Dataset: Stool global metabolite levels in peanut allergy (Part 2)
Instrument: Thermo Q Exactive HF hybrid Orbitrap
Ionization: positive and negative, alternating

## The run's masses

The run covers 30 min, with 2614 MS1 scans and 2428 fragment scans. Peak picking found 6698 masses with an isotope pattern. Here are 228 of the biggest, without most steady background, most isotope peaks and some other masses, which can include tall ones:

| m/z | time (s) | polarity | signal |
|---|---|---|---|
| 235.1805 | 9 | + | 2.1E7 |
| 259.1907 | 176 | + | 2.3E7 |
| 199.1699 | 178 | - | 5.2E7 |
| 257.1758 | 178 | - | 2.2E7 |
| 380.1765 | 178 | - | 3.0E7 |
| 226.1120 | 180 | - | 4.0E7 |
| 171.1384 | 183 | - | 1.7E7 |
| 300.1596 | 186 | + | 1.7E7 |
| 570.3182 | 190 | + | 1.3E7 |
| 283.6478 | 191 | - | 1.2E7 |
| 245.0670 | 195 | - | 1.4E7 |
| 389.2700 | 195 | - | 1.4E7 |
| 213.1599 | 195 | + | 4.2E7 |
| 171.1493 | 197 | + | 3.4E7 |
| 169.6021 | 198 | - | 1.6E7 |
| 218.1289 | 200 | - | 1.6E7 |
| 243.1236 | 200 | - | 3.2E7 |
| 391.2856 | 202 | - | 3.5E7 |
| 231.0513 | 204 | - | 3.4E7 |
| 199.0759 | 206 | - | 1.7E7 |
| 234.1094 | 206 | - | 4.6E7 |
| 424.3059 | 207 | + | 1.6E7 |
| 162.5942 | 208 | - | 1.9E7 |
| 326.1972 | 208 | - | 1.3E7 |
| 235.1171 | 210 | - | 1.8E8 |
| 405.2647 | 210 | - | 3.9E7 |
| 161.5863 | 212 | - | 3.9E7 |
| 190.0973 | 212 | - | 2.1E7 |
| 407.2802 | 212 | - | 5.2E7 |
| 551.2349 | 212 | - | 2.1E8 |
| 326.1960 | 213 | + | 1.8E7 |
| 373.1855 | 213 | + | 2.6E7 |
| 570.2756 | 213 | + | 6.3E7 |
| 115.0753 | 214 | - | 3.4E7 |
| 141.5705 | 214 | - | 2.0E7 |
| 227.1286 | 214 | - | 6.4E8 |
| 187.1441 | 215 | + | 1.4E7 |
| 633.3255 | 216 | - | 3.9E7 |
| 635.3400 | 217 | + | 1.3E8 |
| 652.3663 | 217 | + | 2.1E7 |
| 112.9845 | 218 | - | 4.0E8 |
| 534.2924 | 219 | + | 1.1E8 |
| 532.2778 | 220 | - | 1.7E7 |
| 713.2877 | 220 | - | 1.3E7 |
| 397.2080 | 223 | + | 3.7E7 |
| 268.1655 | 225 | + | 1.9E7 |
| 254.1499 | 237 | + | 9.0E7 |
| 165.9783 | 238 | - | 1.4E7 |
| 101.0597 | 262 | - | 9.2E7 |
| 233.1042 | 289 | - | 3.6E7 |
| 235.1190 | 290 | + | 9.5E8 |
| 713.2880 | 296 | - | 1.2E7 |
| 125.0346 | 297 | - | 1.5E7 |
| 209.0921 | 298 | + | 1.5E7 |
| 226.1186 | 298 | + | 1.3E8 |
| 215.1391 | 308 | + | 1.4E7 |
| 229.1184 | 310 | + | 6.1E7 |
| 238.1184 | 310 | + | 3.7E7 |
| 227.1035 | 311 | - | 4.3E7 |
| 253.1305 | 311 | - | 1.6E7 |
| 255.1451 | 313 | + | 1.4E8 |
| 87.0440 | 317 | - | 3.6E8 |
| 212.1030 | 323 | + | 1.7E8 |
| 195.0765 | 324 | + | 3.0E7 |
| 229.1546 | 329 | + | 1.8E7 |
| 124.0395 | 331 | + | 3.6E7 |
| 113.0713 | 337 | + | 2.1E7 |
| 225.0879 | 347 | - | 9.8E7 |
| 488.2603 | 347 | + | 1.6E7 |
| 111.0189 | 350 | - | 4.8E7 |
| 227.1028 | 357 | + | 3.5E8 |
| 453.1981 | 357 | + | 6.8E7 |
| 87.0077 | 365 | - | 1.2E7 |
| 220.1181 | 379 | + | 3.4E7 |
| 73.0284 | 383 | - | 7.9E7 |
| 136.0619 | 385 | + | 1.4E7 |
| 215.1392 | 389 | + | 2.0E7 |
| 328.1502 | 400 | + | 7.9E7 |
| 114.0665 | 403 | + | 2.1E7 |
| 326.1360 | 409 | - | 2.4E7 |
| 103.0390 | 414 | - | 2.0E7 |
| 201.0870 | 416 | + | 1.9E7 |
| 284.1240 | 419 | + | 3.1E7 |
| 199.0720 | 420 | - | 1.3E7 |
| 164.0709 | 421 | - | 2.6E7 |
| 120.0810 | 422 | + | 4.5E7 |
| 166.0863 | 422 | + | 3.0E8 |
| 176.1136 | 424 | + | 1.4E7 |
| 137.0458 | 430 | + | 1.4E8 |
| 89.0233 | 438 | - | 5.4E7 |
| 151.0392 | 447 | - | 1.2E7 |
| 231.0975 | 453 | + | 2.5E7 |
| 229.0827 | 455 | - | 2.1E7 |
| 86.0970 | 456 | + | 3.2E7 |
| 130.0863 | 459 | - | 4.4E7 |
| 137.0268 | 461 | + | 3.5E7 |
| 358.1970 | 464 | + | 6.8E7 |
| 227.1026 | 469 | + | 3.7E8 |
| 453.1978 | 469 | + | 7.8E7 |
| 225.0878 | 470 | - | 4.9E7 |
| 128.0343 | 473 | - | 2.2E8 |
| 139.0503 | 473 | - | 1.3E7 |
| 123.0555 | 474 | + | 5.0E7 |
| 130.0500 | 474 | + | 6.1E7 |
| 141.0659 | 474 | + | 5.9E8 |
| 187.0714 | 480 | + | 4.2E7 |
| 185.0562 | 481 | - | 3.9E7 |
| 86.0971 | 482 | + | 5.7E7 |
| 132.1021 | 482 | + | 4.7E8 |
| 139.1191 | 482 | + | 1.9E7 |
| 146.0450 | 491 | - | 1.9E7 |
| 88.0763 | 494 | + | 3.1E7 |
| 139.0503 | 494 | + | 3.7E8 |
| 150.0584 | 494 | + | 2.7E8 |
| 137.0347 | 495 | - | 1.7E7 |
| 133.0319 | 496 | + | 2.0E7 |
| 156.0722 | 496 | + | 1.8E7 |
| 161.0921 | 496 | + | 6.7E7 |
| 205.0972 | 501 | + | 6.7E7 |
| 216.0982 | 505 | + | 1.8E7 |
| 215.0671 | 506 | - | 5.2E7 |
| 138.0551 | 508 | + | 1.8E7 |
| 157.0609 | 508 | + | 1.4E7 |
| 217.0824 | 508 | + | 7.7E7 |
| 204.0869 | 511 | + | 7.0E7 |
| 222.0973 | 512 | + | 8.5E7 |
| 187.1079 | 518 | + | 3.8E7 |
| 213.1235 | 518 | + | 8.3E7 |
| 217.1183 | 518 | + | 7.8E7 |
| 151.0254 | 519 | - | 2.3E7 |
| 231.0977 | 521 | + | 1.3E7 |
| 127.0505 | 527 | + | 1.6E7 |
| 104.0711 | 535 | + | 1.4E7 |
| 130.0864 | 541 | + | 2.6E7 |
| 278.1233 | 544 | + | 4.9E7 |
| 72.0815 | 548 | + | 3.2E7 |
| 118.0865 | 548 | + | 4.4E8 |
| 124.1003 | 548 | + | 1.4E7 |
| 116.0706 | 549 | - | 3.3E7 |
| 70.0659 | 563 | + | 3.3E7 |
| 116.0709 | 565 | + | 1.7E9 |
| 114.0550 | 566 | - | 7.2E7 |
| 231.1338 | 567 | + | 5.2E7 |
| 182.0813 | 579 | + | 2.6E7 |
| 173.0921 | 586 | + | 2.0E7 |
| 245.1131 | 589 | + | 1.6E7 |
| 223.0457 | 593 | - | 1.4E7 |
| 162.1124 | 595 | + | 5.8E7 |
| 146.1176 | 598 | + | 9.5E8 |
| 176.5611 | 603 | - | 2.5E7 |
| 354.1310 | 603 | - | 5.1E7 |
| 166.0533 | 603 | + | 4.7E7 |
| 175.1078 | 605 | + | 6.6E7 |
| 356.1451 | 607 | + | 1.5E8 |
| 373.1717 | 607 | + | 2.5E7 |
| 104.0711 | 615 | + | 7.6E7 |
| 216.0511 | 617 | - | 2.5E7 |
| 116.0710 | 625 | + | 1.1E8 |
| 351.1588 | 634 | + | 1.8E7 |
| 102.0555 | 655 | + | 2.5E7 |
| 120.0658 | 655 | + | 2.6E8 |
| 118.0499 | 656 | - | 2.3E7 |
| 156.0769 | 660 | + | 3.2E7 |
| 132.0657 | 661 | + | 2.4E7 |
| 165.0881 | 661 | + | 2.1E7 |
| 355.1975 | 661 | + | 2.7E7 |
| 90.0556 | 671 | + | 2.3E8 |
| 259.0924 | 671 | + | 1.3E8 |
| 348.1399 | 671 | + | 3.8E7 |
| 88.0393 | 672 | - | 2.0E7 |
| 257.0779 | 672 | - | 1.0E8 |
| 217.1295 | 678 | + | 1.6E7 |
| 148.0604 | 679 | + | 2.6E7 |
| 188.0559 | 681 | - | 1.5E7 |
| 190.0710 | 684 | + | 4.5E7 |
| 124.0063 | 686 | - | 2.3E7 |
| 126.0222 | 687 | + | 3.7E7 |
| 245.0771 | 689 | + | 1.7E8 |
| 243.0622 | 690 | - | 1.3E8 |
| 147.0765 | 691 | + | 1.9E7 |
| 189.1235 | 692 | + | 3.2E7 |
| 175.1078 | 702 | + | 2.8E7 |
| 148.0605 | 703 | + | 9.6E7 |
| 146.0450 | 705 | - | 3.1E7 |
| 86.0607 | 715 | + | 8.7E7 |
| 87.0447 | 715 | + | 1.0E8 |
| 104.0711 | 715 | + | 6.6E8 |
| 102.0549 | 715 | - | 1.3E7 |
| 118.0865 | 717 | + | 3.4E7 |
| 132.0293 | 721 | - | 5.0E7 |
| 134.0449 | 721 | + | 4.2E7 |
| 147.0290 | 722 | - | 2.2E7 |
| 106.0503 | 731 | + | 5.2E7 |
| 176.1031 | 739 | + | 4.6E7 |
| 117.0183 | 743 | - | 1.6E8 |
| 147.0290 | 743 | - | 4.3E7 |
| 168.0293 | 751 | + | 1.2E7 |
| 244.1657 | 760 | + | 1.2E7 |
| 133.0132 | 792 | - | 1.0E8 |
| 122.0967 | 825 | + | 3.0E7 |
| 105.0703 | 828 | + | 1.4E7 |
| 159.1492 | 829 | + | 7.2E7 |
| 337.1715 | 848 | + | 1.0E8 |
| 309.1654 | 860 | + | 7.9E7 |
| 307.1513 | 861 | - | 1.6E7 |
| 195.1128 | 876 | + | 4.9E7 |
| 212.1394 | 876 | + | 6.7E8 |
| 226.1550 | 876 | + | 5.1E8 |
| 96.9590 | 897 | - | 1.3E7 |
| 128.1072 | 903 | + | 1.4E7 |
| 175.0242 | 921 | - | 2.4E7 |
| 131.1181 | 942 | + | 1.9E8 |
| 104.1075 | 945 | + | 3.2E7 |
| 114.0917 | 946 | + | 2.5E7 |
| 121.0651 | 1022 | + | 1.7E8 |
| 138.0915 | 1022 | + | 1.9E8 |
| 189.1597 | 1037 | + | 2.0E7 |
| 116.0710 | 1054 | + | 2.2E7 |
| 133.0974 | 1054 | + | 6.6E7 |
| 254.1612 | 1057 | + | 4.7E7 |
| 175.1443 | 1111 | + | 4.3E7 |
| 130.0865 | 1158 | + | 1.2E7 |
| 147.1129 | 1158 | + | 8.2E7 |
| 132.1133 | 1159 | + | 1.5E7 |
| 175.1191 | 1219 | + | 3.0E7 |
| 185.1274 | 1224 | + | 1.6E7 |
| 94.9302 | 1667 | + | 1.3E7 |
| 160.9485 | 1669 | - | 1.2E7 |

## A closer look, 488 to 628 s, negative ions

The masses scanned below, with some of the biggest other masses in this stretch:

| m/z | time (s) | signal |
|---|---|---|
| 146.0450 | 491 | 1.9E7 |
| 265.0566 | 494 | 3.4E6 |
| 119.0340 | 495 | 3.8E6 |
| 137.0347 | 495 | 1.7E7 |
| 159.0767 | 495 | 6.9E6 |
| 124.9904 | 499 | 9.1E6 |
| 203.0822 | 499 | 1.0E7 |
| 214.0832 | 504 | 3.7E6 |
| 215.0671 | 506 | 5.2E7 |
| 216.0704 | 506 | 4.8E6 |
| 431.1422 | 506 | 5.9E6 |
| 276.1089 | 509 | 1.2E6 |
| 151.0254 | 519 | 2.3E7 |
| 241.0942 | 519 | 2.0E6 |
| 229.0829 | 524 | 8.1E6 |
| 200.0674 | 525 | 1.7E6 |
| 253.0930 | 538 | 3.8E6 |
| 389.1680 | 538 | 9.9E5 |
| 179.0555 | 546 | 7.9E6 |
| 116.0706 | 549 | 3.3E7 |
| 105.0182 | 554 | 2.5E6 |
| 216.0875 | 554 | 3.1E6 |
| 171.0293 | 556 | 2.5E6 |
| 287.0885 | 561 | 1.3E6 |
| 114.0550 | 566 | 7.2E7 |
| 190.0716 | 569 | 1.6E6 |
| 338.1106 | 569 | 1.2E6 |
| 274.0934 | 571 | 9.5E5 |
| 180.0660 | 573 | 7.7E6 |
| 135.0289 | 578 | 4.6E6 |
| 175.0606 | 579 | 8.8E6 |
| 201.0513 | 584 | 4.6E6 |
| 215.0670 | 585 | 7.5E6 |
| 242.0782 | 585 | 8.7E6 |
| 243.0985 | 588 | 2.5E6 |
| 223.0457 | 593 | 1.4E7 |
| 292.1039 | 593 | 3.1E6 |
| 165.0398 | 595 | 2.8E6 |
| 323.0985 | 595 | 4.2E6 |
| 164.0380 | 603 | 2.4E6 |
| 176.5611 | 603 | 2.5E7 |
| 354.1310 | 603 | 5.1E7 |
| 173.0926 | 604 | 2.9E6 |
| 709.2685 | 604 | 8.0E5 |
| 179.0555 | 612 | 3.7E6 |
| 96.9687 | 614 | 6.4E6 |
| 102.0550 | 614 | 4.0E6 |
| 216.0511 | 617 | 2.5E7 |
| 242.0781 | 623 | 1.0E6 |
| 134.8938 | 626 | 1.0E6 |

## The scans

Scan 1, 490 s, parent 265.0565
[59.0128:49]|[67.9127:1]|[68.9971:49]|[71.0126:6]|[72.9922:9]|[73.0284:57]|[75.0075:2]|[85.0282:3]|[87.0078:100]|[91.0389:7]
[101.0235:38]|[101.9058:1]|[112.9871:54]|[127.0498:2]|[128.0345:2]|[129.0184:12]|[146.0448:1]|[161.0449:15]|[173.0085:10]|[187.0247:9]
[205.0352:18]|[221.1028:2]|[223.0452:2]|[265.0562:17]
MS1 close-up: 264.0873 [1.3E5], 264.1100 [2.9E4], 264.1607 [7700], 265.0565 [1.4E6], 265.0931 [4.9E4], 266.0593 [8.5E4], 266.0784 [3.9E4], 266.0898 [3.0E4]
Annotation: The ion is C9H13O9-.

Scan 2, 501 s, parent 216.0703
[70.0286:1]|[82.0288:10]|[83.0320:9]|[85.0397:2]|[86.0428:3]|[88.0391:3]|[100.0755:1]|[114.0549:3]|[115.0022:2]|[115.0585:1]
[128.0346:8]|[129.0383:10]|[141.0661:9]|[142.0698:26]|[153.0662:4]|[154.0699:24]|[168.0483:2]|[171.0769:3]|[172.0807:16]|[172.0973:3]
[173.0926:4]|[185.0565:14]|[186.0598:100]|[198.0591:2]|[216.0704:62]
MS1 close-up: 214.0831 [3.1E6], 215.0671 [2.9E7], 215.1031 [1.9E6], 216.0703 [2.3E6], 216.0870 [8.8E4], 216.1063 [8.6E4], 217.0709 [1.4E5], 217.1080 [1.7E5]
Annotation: Mass differences fit CH2O to 186.0598, CO2 to 172.0807, C2H2O3 to 142.0698. Candidate ion formulas, none certain: C9H14NO3S-, score 0.83. Top candidate: [M-H]- of C9H15NO3S. If C9H14NO3S-: peaks explained: 186.0598 C8H12NO2S-, 172.0807 C8H14NOS-, 154.0699 C8H12NS-, 142.0698 C7H12NS-, 129.0383 C6H9OS-, 128.0346 C5H6NO3-.

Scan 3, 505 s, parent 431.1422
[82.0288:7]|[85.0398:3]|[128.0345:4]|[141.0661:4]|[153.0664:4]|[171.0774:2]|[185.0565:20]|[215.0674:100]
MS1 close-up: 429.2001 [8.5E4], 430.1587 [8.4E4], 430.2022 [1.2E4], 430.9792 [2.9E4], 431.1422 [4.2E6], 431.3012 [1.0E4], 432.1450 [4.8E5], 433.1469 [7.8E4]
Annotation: The ion is C16H23N4O10-. (p = 0.98). Class: Carboxylic acids and derivatives. Another ion of the same compound would help confirm this.
Peaks: 215.0674 = C8H11N2O5- | 185.0565 = C7H9N2O4-

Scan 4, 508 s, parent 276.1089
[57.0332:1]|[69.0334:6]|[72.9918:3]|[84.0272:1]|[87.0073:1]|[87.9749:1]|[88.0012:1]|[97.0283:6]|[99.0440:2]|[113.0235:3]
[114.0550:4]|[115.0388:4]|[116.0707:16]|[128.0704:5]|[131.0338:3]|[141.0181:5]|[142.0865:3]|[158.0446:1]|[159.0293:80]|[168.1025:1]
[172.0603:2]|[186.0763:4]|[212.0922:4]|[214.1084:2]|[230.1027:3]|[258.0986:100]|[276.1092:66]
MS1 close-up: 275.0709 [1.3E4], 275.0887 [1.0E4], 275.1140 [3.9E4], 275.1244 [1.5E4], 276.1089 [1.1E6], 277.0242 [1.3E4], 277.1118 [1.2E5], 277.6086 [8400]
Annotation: C11H18NO7-; most likely C11H19NO7 as [M-H]-. No structure assigned. (p = 0.99). Class: Carboxylic acids and derivatives.
Peaks: 276.1092 = C11H18NO7- (precursor) | 258.0986 = C11H16NO6- (loss of H2O) | 212.0922 = C10H14NO4- (loss of CH2O2 + H2O) | 159.0293 = C6H7O5-
Ranked candidates for C11H19NO7 [M-H]-: CC(C)C(NC(=O)C(O)CC(C)(O)C(=O)O)C(=O)O (in silico) (0.15) | CC(C)C(NC(=O)C(C)(O)CC(O)C(=O)O)C(=O)O (in silico) (0.04) | something else (0.81)

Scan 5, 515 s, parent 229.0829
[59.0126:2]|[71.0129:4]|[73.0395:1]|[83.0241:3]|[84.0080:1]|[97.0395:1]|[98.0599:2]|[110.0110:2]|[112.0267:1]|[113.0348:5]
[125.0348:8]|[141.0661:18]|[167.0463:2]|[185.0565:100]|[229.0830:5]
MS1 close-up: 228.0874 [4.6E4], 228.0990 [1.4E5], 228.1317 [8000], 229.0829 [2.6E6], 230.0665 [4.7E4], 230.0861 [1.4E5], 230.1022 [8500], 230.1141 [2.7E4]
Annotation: Candidate ion formulas, none certain: C9H13N2O5-, score 0.61. Top candidate: [M-H]- of C9H14N2O5.

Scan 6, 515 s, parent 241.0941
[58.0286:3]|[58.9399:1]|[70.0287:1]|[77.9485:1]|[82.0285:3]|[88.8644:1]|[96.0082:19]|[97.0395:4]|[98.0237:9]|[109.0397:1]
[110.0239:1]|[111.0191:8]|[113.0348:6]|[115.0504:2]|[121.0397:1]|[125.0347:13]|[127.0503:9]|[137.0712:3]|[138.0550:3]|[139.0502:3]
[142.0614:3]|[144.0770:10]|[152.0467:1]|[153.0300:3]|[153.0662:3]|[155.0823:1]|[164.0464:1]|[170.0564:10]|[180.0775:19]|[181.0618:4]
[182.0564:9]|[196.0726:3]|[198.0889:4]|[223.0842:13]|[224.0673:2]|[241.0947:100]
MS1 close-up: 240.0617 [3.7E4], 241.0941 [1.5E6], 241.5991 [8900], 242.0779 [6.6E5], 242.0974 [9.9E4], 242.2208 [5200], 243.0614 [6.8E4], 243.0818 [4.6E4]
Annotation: Mass differences fit NH3 to 224.0673, H2O to 223.0842, HNCO to 198.0889, CH3NO to 196.0726. Candidate ion formulas, none certain: C9H13N4O4-, score 0.65. Top candidate: [M-H]- of C9H14N4O4. If C9H13N4O4-: peaks explained: 224.0673 C9H10N3O4-, 223.0842 C9H11N4O3-, 198.0889 C8H12N3O3-, 196.0726 C8H10N3O3-, 181.0618 C8H9N2O3-, 180.0775 C8H10N3O2-, 164.0464 C7H6N3O2-, 155.0823 C7H11N2O2-, 153.0300 C6H5N2O3-, 152.0467 C6H6N3O2-, 113.0348 C4H5N2O2-.

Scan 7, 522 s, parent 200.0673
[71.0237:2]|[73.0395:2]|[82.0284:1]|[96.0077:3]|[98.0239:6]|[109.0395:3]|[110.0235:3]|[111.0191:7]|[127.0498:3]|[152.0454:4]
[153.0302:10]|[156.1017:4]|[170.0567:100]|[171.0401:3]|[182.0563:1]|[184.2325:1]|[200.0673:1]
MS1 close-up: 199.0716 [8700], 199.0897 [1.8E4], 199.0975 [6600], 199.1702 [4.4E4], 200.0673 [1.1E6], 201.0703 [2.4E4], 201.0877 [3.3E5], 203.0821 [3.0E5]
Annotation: Ion formula probably C7H10N3O4-. (p = 0.65).
Peaks: 200.0673 = C7H10N3O4- (precursor) | 170.0567 = C6H8N3O3- (loss of CH2O) | 153.0302 = C6H5N2O3- (loss of CH5NO)
Ranked candidates for C7H11N3O4 [M-H]-: 2-[5-(hydroxymethyl)-3,6-dioxopiperazin-2-yl]acetamide, NC(=O)CC1NC(=O)C(CO)NC1=O (in silico) (0.05) | O=C1CNC(=O)C(CO)NC(=O)CN1 (in silico) (0.04) | C=C(NC=O)C(=O)NC(CO)C(N)=O (in silico) (0.04) | something else (0.87)

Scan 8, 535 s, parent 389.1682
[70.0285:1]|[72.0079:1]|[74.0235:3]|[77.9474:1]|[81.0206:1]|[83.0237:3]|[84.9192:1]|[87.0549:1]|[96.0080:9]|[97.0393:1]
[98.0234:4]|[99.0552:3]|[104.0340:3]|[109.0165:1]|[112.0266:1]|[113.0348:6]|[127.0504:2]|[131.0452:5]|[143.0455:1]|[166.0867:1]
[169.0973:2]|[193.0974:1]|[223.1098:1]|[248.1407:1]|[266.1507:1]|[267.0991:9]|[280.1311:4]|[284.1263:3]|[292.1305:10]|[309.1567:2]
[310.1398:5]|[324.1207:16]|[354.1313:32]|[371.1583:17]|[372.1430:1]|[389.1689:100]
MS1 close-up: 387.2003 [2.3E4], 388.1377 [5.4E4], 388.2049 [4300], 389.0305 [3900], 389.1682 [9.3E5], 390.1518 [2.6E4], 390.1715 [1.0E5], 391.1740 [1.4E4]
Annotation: Ion formula probably C15H25N4O8-. (p = 0.54).
Peaks: 389.1689 = C15H25N4O8- (precursor) | 371.1583 = C15H23N4O7- (loss of H2O) | 354.1313 = C15H20N3O7- (loss of H2O + NH3) | 324.1207 = C14H18N3O6- | 292.1305 = C14H18N3O4- | 284.1263 = C12H18N3O5- | 280.1311 = C13H18N3O4- | 267.0991 = C12H15N2O5-

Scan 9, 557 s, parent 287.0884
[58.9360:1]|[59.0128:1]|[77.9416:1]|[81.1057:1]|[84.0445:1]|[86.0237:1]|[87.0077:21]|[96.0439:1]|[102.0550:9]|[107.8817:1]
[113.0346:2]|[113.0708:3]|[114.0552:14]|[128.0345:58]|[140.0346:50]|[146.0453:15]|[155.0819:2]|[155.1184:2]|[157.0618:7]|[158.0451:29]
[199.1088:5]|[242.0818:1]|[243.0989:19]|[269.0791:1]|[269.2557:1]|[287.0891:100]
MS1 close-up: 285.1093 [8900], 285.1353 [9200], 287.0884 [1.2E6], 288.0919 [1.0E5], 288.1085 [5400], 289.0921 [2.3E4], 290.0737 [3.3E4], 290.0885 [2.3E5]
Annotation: Mass differences fit CO2 to 243.0989, C5H7NO3 to 158.0451. Fragments with one fitting formula: 157.0618 C6H9N2O3-.

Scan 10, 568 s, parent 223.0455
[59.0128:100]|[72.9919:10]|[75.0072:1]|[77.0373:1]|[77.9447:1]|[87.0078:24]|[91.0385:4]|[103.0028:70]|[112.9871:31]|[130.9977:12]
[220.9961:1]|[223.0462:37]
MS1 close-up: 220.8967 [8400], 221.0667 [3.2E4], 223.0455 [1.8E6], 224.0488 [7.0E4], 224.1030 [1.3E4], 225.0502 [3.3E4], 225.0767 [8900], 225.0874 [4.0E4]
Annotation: The ion is C7H11O8-.

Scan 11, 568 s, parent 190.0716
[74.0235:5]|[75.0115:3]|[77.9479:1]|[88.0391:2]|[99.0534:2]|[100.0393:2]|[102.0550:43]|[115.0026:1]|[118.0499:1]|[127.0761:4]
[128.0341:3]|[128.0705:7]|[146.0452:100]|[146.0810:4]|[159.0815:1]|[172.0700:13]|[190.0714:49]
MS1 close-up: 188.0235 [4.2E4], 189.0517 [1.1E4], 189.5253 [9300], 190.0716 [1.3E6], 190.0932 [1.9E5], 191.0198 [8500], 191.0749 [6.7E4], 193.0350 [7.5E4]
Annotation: Ion formula probably C7H12NO5-. The call may need more than this one scan. (p = 0.53).
Peaks: 190.0714 = C7H12NO5- (precursor) | 146.0452 = C5H8NO4- (loss of C2H4O)

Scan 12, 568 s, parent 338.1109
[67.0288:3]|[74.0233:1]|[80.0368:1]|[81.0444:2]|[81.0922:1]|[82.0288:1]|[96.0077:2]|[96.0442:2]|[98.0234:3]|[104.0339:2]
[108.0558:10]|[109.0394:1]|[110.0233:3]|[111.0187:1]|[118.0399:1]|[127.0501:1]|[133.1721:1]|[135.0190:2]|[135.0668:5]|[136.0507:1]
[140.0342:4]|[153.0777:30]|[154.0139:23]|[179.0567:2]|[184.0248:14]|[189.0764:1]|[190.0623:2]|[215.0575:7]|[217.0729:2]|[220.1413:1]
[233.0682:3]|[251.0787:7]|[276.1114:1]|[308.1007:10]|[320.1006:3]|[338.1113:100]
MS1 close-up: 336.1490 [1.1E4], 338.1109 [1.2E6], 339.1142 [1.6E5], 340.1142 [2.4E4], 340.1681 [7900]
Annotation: Ion formula probably C13H16N5O6-. (p = 0.72).
Peaks: 338.1113 = C13H16N5O6- (precursor) | 320.1006 = C13H14N5O5- (loss of H2O) | 308.1007 = C12H14N5O5- (loss of CH2O) | 276.1114 = C12H14N5O3- (loss of CH2O3) | 251.0787 = C10H11N4O4- (loss of C3H5NO2) | 233.0682 = C10H9N4O3- | 215.0575 = C10H7N4O2- | 190.0623 = C9H8N3O2- | 184.0248 = C7H6NO5- | 179.0567 = C6H11O6- | 140.0342 = C4H4N4O2-• | 135.0668 = C5H11O4-

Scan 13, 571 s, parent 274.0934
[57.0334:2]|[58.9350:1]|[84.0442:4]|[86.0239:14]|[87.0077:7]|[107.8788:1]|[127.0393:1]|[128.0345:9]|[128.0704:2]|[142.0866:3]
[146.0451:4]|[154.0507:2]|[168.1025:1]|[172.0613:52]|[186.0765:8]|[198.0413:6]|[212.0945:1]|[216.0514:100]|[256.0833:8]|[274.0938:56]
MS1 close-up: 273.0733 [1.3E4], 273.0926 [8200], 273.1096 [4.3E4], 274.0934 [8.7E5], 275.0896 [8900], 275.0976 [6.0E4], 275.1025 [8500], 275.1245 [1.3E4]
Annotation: Ion formula probably C11H16NO7-. (p = 0.77).
Peaks: 274.0938 = C11H16NO7- (precursor) | 256.0833 = C11H14NO6- (loss of H2O) | 216.0514 = C8H10NO6- (loss of C3H6O) | 198.0413 = C8H8NO5- (loss of C3H8O2) | 186.0765 = C8H12NO4- (loss of C3H4O3) | 172.0613 = C7H10NO4- | 86.0239 = C3H4NO2-

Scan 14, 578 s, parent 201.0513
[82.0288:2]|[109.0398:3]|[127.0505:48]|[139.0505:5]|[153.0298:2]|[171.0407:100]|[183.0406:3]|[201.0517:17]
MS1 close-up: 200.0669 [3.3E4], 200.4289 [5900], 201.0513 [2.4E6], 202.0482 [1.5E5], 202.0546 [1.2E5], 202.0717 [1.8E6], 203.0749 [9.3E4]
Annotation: Mass differences fit CH2O to 171.0407, C2H2O3 to 127.0505. Fragments with one fitting formula: 171.0407 C6H7N2O4-.

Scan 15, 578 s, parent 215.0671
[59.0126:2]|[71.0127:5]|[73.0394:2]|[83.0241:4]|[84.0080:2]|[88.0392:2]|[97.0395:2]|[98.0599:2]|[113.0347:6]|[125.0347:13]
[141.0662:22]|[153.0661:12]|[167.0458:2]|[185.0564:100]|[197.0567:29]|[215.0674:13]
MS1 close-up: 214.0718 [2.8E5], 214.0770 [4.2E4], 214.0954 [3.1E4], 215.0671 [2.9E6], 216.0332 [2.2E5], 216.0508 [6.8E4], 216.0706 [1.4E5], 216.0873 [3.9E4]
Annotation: Mass differences fit H2O to 197.0567, CH2O to 185.0564, C2H2O3 to 141.0662. Candidate ion formulas, none certain: C8H11N2O5-, score 0.96. Top candidate: [M-H]- of C8H12N2O5. If C8H11N2O5-: assigned ions: 197.0567 C8H9N2O4-, 185.0564 C7H9N2O4-, 141.0662 C6H9N2O2-.

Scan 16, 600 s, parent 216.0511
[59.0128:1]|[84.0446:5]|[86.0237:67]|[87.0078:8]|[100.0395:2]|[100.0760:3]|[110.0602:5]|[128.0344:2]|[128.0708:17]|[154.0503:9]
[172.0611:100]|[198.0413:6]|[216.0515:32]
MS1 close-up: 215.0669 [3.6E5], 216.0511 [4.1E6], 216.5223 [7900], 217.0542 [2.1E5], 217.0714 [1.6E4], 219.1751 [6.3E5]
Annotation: C8H10NO6-; most likely C8H11NO6 as [M-H]-. No structure assigned. (p = 0.99). Class: Carboxylic acids and derivatives.
Peaks: 216.0515 = C8H10NO6- (precursor) | 198.0413 = C8H8NO5- (loss of H2O) | 172.0611 = C7H10NO4- (loss of CO2) | 154.0503 = C7H8NO3- (loss of CH2O3)
Ranked candidates for C8H11NO6 [M-H]-: 2-(2-oxopropanoylamino)pentanedioic acid, CC(=O)C(=O)NC(CCC(=O)O)C(=O)O (0.34) | O=C(O)CCCNC(=O)C(=O)CC(=O)O (in silico) (0.13) | something else (0.53)

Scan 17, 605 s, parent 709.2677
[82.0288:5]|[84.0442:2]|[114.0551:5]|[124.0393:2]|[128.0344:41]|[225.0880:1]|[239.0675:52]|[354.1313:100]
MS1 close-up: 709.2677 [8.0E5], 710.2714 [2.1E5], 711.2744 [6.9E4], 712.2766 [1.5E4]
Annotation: The ion is C30H41N6O14-. Another ion of the same compound would help confirm this. (p = 0.92).
Peaks: 354.1313 = C15H20N3O7- | 239.0675 = C10H11N2O5-

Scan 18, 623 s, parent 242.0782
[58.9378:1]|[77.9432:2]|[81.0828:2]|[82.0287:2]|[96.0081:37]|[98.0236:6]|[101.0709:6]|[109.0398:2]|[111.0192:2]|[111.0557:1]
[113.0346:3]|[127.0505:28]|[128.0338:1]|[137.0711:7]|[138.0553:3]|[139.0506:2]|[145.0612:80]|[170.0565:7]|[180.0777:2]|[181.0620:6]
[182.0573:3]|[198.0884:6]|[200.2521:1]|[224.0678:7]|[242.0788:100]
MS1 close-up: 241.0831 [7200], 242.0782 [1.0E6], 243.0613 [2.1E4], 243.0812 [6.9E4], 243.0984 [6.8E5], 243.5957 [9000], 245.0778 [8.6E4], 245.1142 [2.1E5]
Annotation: Ion formula probably C9H12N3O5-. (p = 0.67). Class: Carboxylic acids and derivatives.
Peaks: 242.0788 = C9H12N3O5- (precursor) | 224.0678 = C9H10N3O4- (loss of H2O) | 198.0884 = C8H12N3O3- (loss of CO2) | 181.0620 = C8H9N2O3- (loss of CH3NO2) | 170.0565 = C6H8N3O3- (loss of C3H4O2) | 145.0612 = C5H9N2O3- (loss of C4H3NO2) | 127.0505 = C5H7N2O2-

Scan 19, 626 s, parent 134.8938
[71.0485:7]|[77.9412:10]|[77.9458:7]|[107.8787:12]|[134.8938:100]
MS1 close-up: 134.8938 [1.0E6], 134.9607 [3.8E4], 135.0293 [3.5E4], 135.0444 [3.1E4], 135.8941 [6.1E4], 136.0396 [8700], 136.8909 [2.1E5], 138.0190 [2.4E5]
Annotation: Likely inorganic or metal-containing ion. (p = 0.65)

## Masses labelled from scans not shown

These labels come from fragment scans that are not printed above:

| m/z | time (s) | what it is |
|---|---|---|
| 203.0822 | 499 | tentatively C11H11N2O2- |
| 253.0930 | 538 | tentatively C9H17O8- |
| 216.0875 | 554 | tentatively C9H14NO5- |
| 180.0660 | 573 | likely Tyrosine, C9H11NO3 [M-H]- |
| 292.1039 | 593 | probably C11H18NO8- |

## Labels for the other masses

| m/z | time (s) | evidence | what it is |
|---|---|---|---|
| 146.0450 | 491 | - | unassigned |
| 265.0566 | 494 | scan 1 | probably C9H13O9- |
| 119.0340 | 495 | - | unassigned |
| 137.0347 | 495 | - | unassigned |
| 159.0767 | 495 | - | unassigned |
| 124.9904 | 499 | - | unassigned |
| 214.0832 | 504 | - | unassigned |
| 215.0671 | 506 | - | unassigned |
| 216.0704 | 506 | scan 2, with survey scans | probably an isotope peak of 215.0671 |
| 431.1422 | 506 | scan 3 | probably C16H23N4O10- |
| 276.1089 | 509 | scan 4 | probably C11H19NO7 [M-H]- |
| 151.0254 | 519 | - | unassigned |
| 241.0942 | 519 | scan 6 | unassigned |
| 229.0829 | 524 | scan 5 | unassigned |
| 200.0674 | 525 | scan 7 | tentatively C7H10N3O4- |
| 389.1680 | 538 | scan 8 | tentatively C15H25N4O8- |
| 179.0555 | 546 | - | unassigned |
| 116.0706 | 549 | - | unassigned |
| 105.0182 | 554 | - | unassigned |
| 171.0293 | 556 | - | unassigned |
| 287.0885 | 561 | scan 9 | unassigned |
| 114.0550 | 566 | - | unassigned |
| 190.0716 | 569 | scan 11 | tentatively C7H12NO5- |
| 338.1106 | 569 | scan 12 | tentatively C13H16N5O6- |
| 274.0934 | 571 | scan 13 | tentatively C11H16NO7- |
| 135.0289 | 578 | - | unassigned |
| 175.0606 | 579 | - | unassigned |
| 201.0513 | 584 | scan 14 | unassigned |
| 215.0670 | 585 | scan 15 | unassigned |
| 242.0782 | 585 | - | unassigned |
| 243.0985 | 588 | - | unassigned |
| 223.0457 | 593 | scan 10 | probably C7H11O8- |
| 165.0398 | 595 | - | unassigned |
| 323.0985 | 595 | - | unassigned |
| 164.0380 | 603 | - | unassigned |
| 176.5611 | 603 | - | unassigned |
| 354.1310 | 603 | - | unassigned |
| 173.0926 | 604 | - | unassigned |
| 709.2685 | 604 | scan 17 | probably C30H41N6O14- |
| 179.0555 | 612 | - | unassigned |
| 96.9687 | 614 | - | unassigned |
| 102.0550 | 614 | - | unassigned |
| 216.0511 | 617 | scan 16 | probably C8H11NO6 [M-H]- |
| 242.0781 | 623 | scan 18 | tentatively C9H12N3O5- |
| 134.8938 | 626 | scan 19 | probably an inorganic or metal-containing ion |